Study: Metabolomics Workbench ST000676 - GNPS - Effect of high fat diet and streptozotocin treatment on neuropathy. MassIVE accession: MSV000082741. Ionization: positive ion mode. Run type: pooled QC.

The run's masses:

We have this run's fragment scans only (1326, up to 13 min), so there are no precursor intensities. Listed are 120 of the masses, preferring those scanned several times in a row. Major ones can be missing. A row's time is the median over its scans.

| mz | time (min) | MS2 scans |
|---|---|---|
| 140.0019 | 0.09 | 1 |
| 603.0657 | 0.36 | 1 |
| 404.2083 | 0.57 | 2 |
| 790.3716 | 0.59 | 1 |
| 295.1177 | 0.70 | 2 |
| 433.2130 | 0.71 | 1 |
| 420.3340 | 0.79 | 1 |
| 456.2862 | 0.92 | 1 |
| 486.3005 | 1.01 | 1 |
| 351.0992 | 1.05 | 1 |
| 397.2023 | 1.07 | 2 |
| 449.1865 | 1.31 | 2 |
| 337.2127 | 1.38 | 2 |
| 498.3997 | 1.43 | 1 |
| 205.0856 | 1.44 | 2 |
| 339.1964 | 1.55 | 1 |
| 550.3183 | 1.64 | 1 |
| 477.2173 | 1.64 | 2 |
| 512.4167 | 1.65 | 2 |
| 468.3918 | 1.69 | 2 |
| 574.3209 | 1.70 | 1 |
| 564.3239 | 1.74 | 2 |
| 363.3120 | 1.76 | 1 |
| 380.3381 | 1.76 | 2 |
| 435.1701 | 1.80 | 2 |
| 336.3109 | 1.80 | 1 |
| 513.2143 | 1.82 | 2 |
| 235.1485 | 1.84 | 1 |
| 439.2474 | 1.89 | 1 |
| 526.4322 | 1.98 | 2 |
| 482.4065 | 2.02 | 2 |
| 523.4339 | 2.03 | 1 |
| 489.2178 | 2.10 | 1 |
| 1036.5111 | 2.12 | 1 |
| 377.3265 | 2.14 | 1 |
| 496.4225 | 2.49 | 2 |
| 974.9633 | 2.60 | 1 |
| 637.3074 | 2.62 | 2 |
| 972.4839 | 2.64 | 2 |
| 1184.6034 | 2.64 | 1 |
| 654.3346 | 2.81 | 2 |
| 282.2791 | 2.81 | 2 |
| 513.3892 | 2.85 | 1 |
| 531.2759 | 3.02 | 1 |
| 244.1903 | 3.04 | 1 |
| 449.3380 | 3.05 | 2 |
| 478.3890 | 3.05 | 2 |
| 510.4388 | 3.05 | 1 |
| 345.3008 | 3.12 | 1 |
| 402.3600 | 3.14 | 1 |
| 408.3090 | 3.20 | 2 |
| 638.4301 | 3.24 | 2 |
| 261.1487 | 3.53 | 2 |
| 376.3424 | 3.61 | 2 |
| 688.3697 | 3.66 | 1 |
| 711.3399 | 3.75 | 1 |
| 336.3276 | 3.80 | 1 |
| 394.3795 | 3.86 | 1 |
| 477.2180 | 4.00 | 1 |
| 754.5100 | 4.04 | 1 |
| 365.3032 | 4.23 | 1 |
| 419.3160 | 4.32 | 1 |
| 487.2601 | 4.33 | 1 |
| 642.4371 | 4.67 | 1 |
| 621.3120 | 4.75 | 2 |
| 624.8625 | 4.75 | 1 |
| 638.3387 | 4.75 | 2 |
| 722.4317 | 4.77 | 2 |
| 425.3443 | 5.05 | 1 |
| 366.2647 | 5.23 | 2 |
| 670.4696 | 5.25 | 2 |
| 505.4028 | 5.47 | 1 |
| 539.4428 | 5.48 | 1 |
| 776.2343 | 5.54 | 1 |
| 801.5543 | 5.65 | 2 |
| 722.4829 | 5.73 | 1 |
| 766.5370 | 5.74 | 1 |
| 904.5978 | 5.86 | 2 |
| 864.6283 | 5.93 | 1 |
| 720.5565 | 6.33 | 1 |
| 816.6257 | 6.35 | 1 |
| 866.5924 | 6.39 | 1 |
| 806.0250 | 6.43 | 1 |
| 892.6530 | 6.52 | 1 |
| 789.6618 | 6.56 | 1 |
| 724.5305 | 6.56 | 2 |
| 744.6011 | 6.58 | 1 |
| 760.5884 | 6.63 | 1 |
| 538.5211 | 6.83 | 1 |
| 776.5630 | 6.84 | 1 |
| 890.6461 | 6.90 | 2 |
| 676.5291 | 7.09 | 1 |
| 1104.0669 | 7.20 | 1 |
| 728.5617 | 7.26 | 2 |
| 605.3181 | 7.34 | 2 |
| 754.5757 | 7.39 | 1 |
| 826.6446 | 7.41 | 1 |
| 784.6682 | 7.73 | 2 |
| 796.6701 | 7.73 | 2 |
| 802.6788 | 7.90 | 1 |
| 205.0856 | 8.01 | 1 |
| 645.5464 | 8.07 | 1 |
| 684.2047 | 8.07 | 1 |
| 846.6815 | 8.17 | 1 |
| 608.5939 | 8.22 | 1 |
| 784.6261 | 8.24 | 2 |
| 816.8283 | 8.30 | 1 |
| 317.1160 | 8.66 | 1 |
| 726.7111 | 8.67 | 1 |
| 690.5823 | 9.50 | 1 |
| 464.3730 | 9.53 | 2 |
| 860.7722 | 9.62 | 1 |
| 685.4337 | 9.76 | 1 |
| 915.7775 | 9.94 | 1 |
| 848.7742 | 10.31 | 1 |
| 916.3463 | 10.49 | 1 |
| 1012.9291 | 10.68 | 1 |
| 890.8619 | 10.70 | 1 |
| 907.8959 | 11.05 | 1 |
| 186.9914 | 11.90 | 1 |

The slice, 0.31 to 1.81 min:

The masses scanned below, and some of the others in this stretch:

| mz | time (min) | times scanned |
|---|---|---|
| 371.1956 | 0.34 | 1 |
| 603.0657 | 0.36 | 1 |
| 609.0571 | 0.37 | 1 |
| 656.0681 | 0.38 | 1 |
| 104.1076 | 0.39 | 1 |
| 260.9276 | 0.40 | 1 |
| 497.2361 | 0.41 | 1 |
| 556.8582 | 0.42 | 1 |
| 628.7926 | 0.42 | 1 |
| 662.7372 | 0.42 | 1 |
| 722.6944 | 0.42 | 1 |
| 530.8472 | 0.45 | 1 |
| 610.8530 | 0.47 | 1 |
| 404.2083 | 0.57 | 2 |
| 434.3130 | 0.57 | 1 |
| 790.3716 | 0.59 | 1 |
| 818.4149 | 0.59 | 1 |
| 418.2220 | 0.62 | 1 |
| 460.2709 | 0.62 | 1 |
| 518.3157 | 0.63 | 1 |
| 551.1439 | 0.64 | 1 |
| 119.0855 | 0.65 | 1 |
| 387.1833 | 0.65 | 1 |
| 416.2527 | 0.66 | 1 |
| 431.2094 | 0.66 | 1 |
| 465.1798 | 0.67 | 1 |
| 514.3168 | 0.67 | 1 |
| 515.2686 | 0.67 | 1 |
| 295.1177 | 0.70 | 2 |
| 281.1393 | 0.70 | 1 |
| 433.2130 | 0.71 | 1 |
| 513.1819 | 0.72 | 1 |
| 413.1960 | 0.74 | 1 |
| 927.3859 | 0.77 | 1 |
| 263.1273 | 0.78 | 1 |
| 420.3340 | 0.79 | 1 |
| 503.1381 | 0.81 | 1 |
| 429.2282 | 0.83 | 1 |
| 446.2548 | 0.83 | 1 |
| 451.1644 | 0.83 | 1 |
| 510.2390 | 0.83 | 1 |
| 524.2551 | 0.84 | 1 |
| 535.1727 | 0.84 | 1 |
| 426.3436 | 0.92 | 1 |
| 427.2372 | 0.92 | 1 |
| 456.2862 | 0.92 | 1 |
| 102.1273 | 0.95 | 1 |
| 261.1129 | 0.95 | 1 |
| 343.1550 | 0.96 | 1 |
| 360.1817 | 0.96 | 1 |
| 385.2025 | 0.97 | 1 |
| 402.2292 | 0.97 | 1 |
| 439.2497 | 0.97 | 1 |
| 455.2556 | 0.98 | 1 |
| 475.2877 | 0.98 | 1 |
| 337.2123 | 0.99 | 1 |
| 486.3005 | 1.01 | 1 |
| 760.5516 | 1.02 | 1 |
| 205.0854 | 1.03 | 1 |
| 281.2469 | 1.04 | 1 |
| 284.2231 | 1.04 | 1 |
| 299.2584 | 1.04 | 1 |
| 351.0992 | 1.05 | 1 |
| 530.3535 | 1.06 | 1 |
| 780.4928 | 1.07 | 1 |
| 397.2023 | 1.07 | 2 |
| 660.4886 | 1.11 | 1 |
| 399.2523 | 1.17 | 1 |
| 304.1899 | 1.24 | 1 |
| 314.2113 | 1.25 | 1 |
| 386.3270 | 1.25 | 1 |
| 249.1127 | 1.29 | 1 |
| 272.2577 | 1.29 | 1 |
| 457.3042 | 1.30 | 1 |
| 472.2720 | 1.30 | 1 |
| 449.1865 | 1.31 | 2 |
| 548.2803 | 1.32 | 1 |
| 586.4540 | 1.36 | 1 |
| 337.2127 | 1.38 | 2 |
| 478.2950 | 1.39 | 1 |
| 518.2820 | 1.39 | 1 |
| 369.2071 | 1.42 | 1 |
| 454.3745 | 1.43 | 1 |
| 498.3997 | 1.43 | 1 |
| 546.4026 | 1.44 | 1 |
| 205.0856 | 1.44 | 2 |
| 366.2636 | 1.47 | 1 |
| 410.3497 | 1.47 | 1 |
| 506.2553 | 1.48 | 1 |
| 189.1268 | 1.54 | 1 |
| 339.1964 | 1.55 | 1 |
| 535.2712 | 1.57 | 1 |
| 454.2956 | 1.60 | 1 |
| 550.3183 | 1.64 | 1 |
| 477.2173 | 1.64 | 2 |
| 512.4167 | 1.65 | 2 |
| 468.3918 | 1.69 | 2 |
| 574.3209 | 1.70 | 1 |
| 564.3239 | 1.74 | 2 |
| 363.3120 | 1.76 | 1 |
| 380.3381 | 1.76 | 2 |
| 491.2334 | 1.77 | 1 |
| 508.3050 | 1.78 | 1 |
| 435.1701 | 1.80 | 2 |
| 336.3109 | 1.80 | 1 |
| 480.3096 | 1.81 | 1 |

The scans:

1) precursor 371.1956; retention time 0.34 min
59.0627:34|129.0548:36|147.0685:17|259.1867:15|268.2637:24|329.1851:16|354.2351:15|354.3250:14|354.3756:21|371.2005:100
Mass differences fit C2H2O to 329.1851. Formula: undetermined. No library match.

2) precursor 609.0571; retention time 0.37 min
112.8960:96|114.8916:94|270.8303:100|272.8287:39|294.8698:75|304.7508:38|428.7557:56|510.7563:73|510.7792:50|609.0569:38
Reads as inorganic or metal-containing ion. This scan alone may not settle the call. (p = 0.78)

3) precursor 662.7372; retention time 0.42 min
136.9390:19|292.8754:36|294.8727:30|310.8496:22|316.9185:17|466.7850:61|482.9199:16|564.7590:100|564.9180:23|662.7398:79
Reads as inorganic or metal-containing ion. (p = 0.80)

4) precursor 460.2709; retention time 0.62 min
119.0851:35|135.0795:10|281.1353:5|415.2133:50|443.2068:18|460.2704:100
Ion formula probably C26H38NO6+. (p = 0.59).
Peak formulas, by exact mass:
119.0851 = C9H11+
135.0795 = C9H11O+
415.2133 = C24H31O6+ (C2H7N lost)
460.2704 = C26H38NO6+ (precursor)

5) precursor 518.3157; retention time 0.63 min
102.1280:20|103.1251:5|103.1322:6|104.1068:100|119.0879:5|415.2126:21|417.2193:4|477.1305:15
Low-mass fragments fit 104.1068 C5H14NO+, 102.1280 C6H16N+. Formula: undetermined. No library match.

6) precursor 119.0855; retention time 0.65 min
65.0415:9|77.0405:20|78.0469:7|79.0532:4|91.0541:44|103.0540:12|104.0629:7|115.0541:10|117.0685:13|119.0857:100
Ion formula probably C9H11+. This spectrum alone may not be enough to confirm it. (p = 0.62).
Peak formulas, by exact mass:
78.0469 = C6H6+•
79.0532 = C6H7+ (C3H4 lost)
91.0541 = C7H7+ (C2H4 lost)
103.0540 = C8H7+ (CH4 lost)
104.0629 = C8H8+•
119.0857 = C9H11+ (precursor)

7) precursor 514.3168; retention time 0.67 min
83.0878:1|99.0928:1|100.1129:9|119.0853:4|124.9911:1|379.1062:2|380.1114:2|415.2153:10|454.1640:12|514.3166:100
Low-mass fragments fit 119.0853 C9H11+, 100.1129 C6H14N+. Formula: undetermined. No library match.

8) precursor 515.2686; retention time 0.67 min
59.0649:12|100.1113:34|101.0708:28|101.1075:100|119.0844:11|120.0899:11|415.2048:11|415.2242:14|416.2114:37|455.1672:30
Low-mass fragments fit 101.1075 C5H13N2+, 101.0708 C4H9N2O+, 100.1113 C6H14N+. Formula: undetermined. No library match.

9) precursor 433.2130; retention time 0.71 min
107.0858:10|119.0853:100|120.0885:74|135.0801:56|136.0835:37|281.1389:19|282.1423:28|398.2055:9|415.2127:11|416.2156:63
Low-mass fragments fit 119.0853 C9H11+, 107.0858 C8H11+. Formula: undetermined. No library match.

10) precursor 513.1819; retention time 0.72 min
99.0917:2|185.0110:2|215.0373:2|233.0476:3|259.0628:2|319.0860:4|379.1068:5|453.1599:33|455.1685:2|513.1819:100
Mass differences fit C2H4O2 to 453.1599. Low-mass fragments fit 99.0917 C5H11N2+. Formula: undetermined. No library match.

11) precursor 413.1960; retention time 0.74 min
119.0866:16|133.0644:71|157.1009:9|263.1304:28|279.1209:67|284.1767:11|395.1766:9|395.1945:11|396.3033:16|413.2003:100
Low-mass fragments fit 157.1009 C12H13+, 119.0866 C9H11+. Formula: undetermined. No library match.

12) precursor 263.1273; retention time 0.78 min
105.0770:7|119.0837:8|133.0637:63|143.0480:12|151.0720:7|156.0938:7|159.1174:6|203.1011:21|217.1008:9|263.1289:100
Ion formula probably C15H19O4+. This scan alone may not settle the call. (p = 0.88).
Peak formulas, by exact mass:
133.0637 = C9H9O+
143.0480 = C10H7O+
156.0938 = C12H12+•
159.1174 = C12H15+
263.1289 = C15H19O4+ (precursor)

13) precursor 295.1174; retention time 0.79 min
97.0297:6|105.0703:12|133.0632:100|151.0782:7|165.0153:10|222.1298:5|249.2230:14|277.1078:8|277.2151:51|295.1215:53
Mass differences fit C6H10O5 to 133.0632. Low-mass fragments fit 105.0703 C8H9+. Formula: undetermined. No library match.

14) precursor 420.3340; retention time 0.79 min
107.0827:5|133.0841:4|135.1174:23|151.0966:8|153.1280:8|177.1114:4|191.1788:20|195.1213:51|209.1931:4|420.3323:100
Low-mass fragments fit 153.1280 C10H17O+, 135.1174 C10H15+. Formula: undetermined. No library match.

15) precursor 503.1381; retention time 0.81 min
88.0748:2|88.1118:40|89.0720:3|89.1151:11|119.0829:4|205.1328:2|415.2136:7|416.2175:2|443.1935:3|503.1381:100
Low-mass fragments fit 89.0720 C3H9N2O+, 88.1118 C5H14N+, 88.0748 C4H10NO+. Formula: undetermined. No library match.

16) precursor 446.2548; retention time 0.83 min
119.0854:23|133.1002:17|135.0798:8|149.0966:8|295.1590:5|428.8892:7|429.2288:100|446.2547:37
Mass differences fit NH3 to 429.2288. Low-mass fragments fit 149.0966 C10H13O+, 119.0854 C9H11+. Formula: undetermined. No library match.

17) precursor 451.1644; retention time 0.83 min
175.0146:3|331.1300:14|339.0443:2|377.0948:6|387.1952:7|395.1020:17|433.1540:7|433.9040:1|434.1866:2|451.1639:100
Mass differences fit H2O to 433.1540, C4H8 to 395.1020. Formula: undetermined. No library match.

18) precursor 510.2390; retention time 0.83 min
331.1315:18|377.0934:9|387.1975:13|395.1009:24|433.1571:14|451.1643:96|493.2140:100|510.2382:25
Likely formula C22H38O8P2 ([M+NH4]+, ion C22H42NO8P2+). This scan alone may not settle the call. (p = 0.78).
Peak formulas, by exact mass:
395.1009 = C15H25O8P2+
451.1643 = C19H33O8P2+ (C3H9N lost)
493.2140 = C22H39O8P2+ (NH3 lost)
510.2382 = C22H42NO8P2+ (precursor)

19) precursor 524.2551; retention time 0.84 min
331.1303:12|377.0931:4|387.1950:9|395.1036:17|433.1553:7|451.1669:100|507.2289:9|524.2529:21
Formula: undetermined. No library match.

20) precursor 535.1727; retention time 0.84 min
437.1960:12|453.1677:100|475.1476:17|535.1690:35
Mass differences fit C2H4O2 to 475.1476, H3PO4 to 437.1960. Formula: undetermined. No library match.

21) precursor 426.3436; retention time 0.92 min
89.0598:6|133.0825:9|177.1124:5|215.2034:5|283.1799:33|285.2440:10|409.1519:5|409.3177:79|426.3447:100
Likely formula C21H44O7 ([M+NH4]+, ion C21H48NO7+). (p = 0.89).
Peak formulas, by exact mass:
89.0598 = C4H9O2+
177.1124 = C8H17O4+
409.3177 = C21H45O7+ (NH3 lost)
426.3447 = C21H48NO7+ (precursor)
Candidates for C21H44O7 [M+NH4]+, with the chance of each:
CCCCCCCCCOCCOCCOCCOCCOCCOCCO, p=45%
something else, p=55%

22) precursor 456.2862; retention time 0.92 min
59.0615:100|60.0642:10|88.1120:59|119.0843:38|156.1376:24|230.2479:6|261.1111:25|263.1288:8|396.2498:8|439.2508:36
Low-mass fragments fit 88.1120 C5H14N+, 59.0615 C2H7N2+. Formula: undetermined. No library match.

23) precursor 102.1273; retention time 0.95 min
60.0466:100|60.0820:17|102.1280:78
Ion formula probably C6H16N+.

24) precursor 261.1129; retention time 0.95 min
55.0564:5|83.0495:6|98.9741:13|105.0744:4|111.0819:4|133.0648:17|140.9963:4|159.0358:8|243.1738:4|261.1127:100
Likely formula C15H16O4 ([M+H]+, ion C15H17O4+).

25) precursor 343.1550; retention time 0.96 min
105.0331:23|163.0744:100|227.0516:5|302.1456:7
[M+H]+ of C20H22O5; a weak lead is Di(propylene glycol) dibenzoate, CC(COCC(C)OC(=O)c1ccccc1)OC(=O)c1ccccc1 or something close to it. This scan alone may not settle the call. (p = 0.70).
Peak formulas, by exact mass:
105.0331 = C7H5O+
163.0744 = C10H11O2+
Candidates for C20H22O5 [M+H]+, with the chance of each:
Di(propylene glycol) dibenzoate, CC(COCC(C)OC(=O)c1ccccc1)OC(=O)c1ccccc1, p=43%
3-(3-benzoyloxypropoxy)propyl benzoate, O=C(OCCCOCCCOC(=O)c1ccccc1)c1ccccc1, p=5%
2-(2-benzoyloxypropoxy)propyl benzoate, CC(COC(=O)c1ccccc1)OCC(C)OC(=O)c1ccccc1, p=3%
something else, p=49%

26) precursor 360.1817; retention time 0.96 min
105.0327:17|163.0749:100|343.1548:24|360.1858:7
Elutes with scan 25, and together they fit one molecule, C20H22O5, as [M+H]+ there and [M+NH4]+ here. [M+NH4]+ of C20H22O5; a weak lead is Di(propylene glycol) dibenzoate, CC(COCC(C)OC(=O)c1ccccc1)OC(=O)c1ccccc1 or something close to it. (p = 0.58).
Peak formulas, by exact mass:
105.0327 = C7H5O+
163.0749 = C10H11O2+
343.1548 = C20H23O5+ (NH3 lost)
Candidates for C20H22O5 [M+NH4]+, with the chance of each:
Di(propylene glycol) dibenzoate, CC(COCC(C)OC(=O)c1ccccc1)OC(=O)c1ccccc1, p=40%
3-(3-benzoyloxypropoxy)propyl benzoate, O=C(OCCCOCCCOC(=O)c1ccccc1)c1ccccc1, p=8%
2-(2-benzoyloxypropoxy)propyl benzoate, CC(COC(=O)c1ccccc1)OCC(C)OC(=O)c1ccccc1, p=4%
2-(1-benzoyloxypropan-2-yloxy)propyl benzoate, CC(COC(=O)c1ccccc1)OC(C)COC(=O)c1ccccc1, p=3%
something else, p=45%

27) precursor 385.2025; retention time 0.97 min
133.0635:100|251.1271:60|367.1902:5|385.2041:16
Likely formula C23H28O5 ([M+H]+, ion C23H29O5+).

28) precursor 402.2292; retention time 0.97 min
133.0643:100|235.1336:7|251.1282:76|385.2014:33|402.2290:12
Elutes with scan 27, and together they fit one molecule, C23H28O5, as [M+H]+ there and [M+NH4]+ here. The ion is then C23H32NO5+.
Peak formulas, by exact mass:
133.0643 = C9H9O+
235.1336 = C14H19O3+
251.1282 = C14H19O4+
385.2014 = C23H29O5+ (NH3 lost)
402.2290 = C23H32NO5+ (precursor)

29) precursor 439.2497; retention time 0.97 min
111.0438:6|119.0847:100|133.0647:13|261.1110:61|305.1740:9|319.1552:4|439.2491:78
Ion formula probably C27H35O5+. (p = 0.57).
Peak formulas, by exact mass:
111.0438 = C6H7O2+
119.0847 = C9H11+
133.0647 = C9H9O+
261.1110 = C15H17O4+
305.1740 = C18H25O4+
319.1552 = C18H23O5+
439.2491 = C27H35O5+ (precursor)

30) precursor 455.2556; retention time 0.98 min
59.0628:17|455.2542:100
Ion formula probably C26H35N2O5+. Another ion of the same compound would help confirm this.

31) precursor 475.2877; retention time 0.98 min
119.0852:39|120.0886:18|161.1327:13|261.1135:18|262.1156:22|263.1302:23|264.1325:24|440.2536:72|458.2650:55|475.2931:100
Low-mass fragments fit 161.1327 C12H17+, 119.0852 C9H11+. Tentative formulas, best first: C23H40N4NaO5+, score 0.12. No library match.

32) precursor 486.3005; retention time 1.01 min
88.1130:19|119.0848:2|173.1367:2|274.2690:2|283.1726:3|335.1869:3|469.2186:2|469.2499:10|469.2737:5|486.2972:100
Mass differences fit NH3 to 469.2737. Low-mass fragments fit 88.1130 C5H14N+. Formula: undetermined. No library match.

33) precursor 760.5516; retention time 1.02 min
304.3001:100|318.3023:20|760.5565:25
Tentatively the lipid PS 35:0 (C41H80NO10P, [M+H-H2O]+). (p = 0.53).
Peak formulas, by exact mass:
304.3001 = C21H38N+
318.3023 = C18H40NO3+
760.5565 = C41H79NO9P+ (precursor)

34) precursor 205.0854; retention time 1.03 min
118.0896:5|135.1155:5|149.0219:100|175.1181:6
The ion is C12H13O3+. This scan alone may not settle the call.

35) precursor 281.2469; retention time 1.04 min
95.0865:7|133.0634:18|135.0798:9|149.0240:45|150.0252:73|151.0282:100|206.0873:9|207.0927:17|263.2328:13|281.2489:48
Low-mass fragments fit 95.0865 C7H11+. Formula: undetermined. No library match.

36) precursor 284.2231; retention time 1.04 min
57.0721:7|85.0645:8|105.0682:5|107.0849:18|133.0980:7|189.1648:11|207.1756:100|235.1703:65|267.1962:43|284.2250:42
Tentatively Juvabione, COC(=O)C1=CCC(C(C)CC(=O)CC(C)C)CC1 (C16H26O3, [M+NH4]+). (p = 0.51).
Peak formulas, by exact mass:
85.0645 = C5H9O+
107.0849 = C8H11+
189.1648 = C14H21+
207.1756 = C14H23O+ (C2H7NO2 lost)
235.1703 = C15H23O2+
267.1962 = C16H27O3+ (NH3 lost)
284.2250 = C16H30NO3+ (precursor)
Candidates for C16H26O3 [M+NH4]+, with the chance of each:
Juvabione, COC(=O)C1=CCC(C(C)CC(=O)CC(C)C)CC1, p=51%
something else, p=49%

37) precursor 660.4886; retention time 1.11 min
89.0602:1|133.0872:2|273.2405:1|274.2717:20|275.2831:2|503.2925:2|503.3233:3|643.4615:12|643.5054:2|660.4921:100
Mass differences fit NH3 to 643.4615. Low-mass fragments fit 89.0602 C4H9O2+. Formula: undetermined. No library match.

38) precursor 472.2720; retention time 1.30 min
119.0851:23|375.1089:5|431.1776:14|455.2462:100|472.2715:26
Mass differences fit NH3 to 455.2462. Low-mass fragments fit 119.0851 C9H11+. Formula: undetermined. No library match.

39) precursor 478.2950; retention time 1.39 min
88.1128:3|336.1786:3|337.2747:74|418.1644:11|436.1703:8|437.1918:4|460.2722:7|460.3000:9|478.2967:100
Level 3: LPE 18:2 | C23H44NO7P | [M+H]+.
Peak formulas, by exact mass:
88.1128 = C5H14N+
337.2747 = C21H37O3+
478.2967 = C23H45NO7P+ (precursor)

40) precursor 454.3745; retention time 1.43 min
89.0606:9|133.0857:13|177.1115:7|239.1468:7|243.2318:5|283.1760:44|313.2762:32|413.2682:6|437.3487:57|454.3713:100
Likely formula C23H48O7 ([M+NH4]+, ion C23H52NO7+). (p = 0.95).
Peak formulas, by exact mass:
89.0606 = C4H9O2+
133.0857 = C6H13O3+
177.1115 = C8H17O4+
243.2318 = C15H31O2+
283.1760 = C12H27O7+
437.3487 = C23H49O7+ (NH3 lost)
454.3713 = C23H52NO7+ (precursor)
Candidates for C23H48O7 [M+NH4]+, with the chance of each:
CCCCCCCCCCCOCCOCCOCCOCCOCCOCCO, p=39%
CCCCCCCCCC(C)OCCOCCOCCOCCOCCOCCO (in silico), p=3%
something else, p=58%

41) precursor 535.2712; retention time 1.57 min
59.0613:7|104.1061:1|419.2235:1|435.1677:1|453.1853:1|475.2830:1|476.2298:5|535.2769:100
Low-mass fragments fit 104.1061 C5H14NO+, 59.0613 C2H7N2+. Formula: undetermined. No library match.

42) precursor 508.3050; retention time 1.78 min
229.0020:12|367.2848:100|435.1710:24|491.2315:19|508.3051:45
The ion is C24H47NO8P+. (p = 0.97).
Peak formulas, by exact mass:
367.2848 = C22H39O4+
508.3051 = C24H47NO8P+ (precursor)

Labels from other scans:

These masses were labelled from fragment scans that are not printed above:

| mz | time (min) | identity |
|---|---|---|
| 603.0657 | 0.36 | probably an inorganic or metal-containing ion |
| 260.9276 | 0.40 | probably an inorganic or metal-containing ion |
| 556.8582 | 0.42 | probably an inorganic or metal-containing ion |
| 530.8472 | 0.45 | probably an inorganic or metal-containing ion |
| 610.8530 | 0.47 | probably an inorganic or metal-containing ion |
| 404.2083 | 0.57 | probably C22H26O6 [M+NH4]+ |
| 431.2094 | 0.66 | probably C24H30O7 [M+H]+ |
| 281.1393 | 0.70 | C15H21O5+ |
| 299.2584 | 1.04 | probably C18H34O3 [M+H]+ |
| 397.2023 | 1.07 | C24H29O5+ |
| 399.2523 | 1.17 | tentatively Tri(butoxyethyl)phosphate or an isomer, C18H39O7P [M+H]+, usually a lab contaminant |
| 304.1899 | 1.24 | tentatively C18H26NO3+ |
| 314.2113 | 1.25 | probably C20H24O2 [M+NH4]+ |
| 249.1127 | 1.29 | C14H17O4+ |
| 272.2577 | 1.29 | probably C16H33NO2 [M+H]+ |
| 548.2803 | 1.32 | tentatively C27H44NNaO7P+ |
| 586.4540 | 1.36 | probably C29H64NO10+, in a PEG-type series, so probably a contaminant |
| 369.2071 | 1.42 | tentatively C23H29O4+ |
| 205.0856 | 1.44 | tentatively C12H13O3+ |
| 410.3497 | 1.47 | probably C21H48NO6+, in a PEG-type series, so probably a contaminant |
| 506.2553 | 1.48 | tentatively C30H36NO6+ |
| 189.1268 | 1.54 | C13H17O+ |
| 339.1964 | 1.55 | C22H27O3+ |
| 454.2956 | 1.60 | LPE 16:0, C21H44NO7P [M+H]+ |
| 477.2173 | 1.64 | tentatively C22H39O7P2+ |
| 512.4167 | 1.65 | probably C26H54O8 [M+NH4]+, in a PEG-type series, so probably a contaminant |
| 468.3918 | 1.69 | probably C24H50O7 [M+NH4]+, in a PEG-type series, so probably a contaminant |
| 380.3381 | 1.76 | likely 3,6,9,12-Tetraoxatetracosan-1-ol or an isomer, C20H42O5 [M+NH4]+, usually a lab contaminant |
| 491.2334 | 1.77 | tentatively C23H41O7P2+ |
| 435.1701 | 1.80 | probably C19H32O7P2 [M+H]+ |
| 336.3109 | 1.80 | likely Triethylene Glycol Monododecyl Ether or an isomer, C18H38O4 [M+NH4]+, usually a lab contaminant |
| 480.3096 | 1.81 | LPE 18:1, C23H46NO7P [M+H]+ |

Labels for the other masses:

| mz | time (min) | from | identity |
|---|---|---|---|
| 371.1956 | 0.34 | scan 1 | unknown |
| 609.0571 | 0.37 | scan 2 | probably an inorganic or metal-containing ion |
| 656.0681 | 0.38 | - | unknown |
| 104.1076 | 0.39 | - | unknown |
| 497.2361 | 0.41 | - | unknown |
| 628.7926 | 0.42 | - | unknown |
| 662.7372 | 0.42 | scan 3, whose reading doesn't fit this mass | unknown |
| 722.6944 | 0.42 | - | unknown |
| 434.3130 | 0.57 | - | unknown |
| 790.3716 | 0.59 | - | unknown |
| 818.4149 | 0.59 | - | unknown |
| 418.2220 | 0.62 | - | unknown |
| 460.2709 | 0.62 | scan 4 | tentatively C26H38NO6+ |
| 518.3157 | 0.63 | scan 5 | unknown |
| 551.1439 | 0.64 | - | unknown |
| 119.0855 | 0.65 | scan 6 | tentatively C9H11+ |
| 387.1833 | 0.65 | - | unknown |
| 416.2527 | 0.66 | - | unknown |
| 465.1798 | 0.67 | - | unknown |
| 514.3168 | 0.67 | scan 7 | unknown |
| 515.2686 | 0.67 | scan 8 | unknown |
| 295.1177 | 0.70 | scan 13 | unknown |
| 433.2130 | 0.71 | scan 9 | unknown |
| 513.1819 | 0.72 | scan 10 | unknown |
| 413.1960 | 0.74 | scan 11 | unknown |
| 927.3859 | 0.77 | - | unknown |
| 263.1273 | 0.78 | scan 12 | tentatively C15H19O4+ |
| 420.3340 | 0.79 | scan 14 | unknown |
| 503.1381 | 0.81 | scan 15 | unknown |
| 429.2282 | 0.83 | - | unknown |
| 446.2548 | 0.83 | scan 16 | unknown |
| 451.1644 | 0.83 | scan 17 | unknown |
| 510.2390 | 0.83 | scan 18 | probably C22H38O8P2 [M+NH4]+ |
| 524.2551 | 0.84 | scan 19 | unknown |
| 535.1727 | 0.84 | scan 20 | unknown |
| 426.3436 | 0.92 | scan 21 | probably C21H44O7 [M+NH4]+ |
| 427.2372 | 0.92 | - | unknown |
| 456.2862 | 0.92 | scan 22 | unknown |
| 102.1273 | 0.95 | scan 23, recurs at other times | tentatively C6H16N+ (perhaps background, or a peak's tail) |
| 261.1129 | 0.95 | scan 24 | probably C15H16O4 [M+H]+ |
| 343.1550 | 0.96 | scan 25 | tentatively Di(propylene glycol) dibenzoate or an isomer, C20H22O5 [M+H]+, usually a lab contaminant |
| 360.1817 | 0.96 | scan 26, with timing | probably [M+NH4]+ of the molecule that gives 343.1550 (tentatively Di(propylene glycol) dibenzoate or an isomer), usually a lab contaminant |
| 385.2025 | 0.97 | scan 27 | probably C23H28O5 [M+H]+ |
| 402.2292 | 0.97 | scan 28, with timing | probably [M+NH4]+ of the molecule that gives 385.2025 (C23H28O5) |
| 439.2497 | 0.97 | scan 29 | tentatively C27H35O5+ |
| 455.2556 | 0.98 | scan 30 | tentatively C26H35N2O5+ |
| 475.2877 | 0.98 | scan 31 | unknown |
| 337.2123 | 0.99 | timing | probably [M+K]+ of the molecule that gives 299.2584 (C18H34O3) |
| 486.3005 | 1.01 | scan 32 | unknown |
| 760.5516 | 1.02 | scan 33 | tentatively PS 35:0, C41H80NO10P [M+H-H2O]+ |
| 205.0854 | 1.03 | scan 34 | probably C12H13O3+ |
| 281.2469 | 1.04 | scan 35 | unknown |
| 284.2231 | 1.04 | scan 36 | tentatively Juvabione, C16H26O3 [M+NH4]+ |
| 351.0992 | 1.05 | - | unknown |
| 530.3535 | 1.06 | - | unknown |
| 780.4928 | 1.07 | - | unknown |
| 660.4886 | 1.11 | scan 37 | unknown |
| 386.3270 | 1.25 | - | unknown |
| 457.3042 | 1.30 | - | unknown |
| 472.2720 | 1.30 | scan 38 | unknown |
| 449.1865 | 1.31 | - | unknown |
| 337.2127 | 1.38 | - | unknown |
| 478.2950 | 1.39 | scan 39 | LPE 18:2, C23H44NO7P [M+H]+ |
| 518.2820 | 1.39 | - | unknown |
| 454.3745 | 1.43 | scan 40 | probably C23H48O7 [M+NH4]+, in a PEG-type series, so probably a contaminant |
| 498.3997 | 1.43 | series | probably an ethoxylated polymer, in a series 44.026 Da apart in neutral mass |
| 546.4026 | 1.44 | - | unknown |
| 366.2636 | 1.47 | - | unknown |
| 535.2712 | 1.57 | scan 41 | unknown |
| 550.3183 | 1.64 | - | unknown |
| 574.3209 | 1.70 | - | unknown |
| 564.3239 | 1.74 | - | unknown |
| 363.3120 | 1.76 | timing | probably [M+H]+ of the molecule that gives 380.3381 (likely 3,6,9,12-Tetraoxatetracosan-1-ol or an isomer), usually a lab contaminant |
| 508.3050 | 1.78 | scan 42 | C24H47NO8P+ |

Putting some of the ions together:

- At 0.96 min, 2 masses probably come from one molecule, tentatively Di(propylene glycol) dibenzoate or an isomer (C20H22O5), usually a lab contaminant: 343.1550 [M+H]+ and 360.1817 [M+NH4]+.
- At 0.97 min, 2 masses probably come from one molecule, C23H28O5: 385.2025 [M+H]+ and 402.2292 [M+NH4]+.
- At 1.04 min, 2 masses probably come from one molecule, C18H34O3: 299.2584 [M+H]+ and 337.2123 [M+K]+.
- At 1.76 min, 2 masses probably come from one molecule, likely 3,6,9,12-Tetraoxatetracosan-1-ol or an isomer (C20H42O5), usually a lab contaminant: 380.3381 [M+NH4]+ and 363.3120 [M+H]+.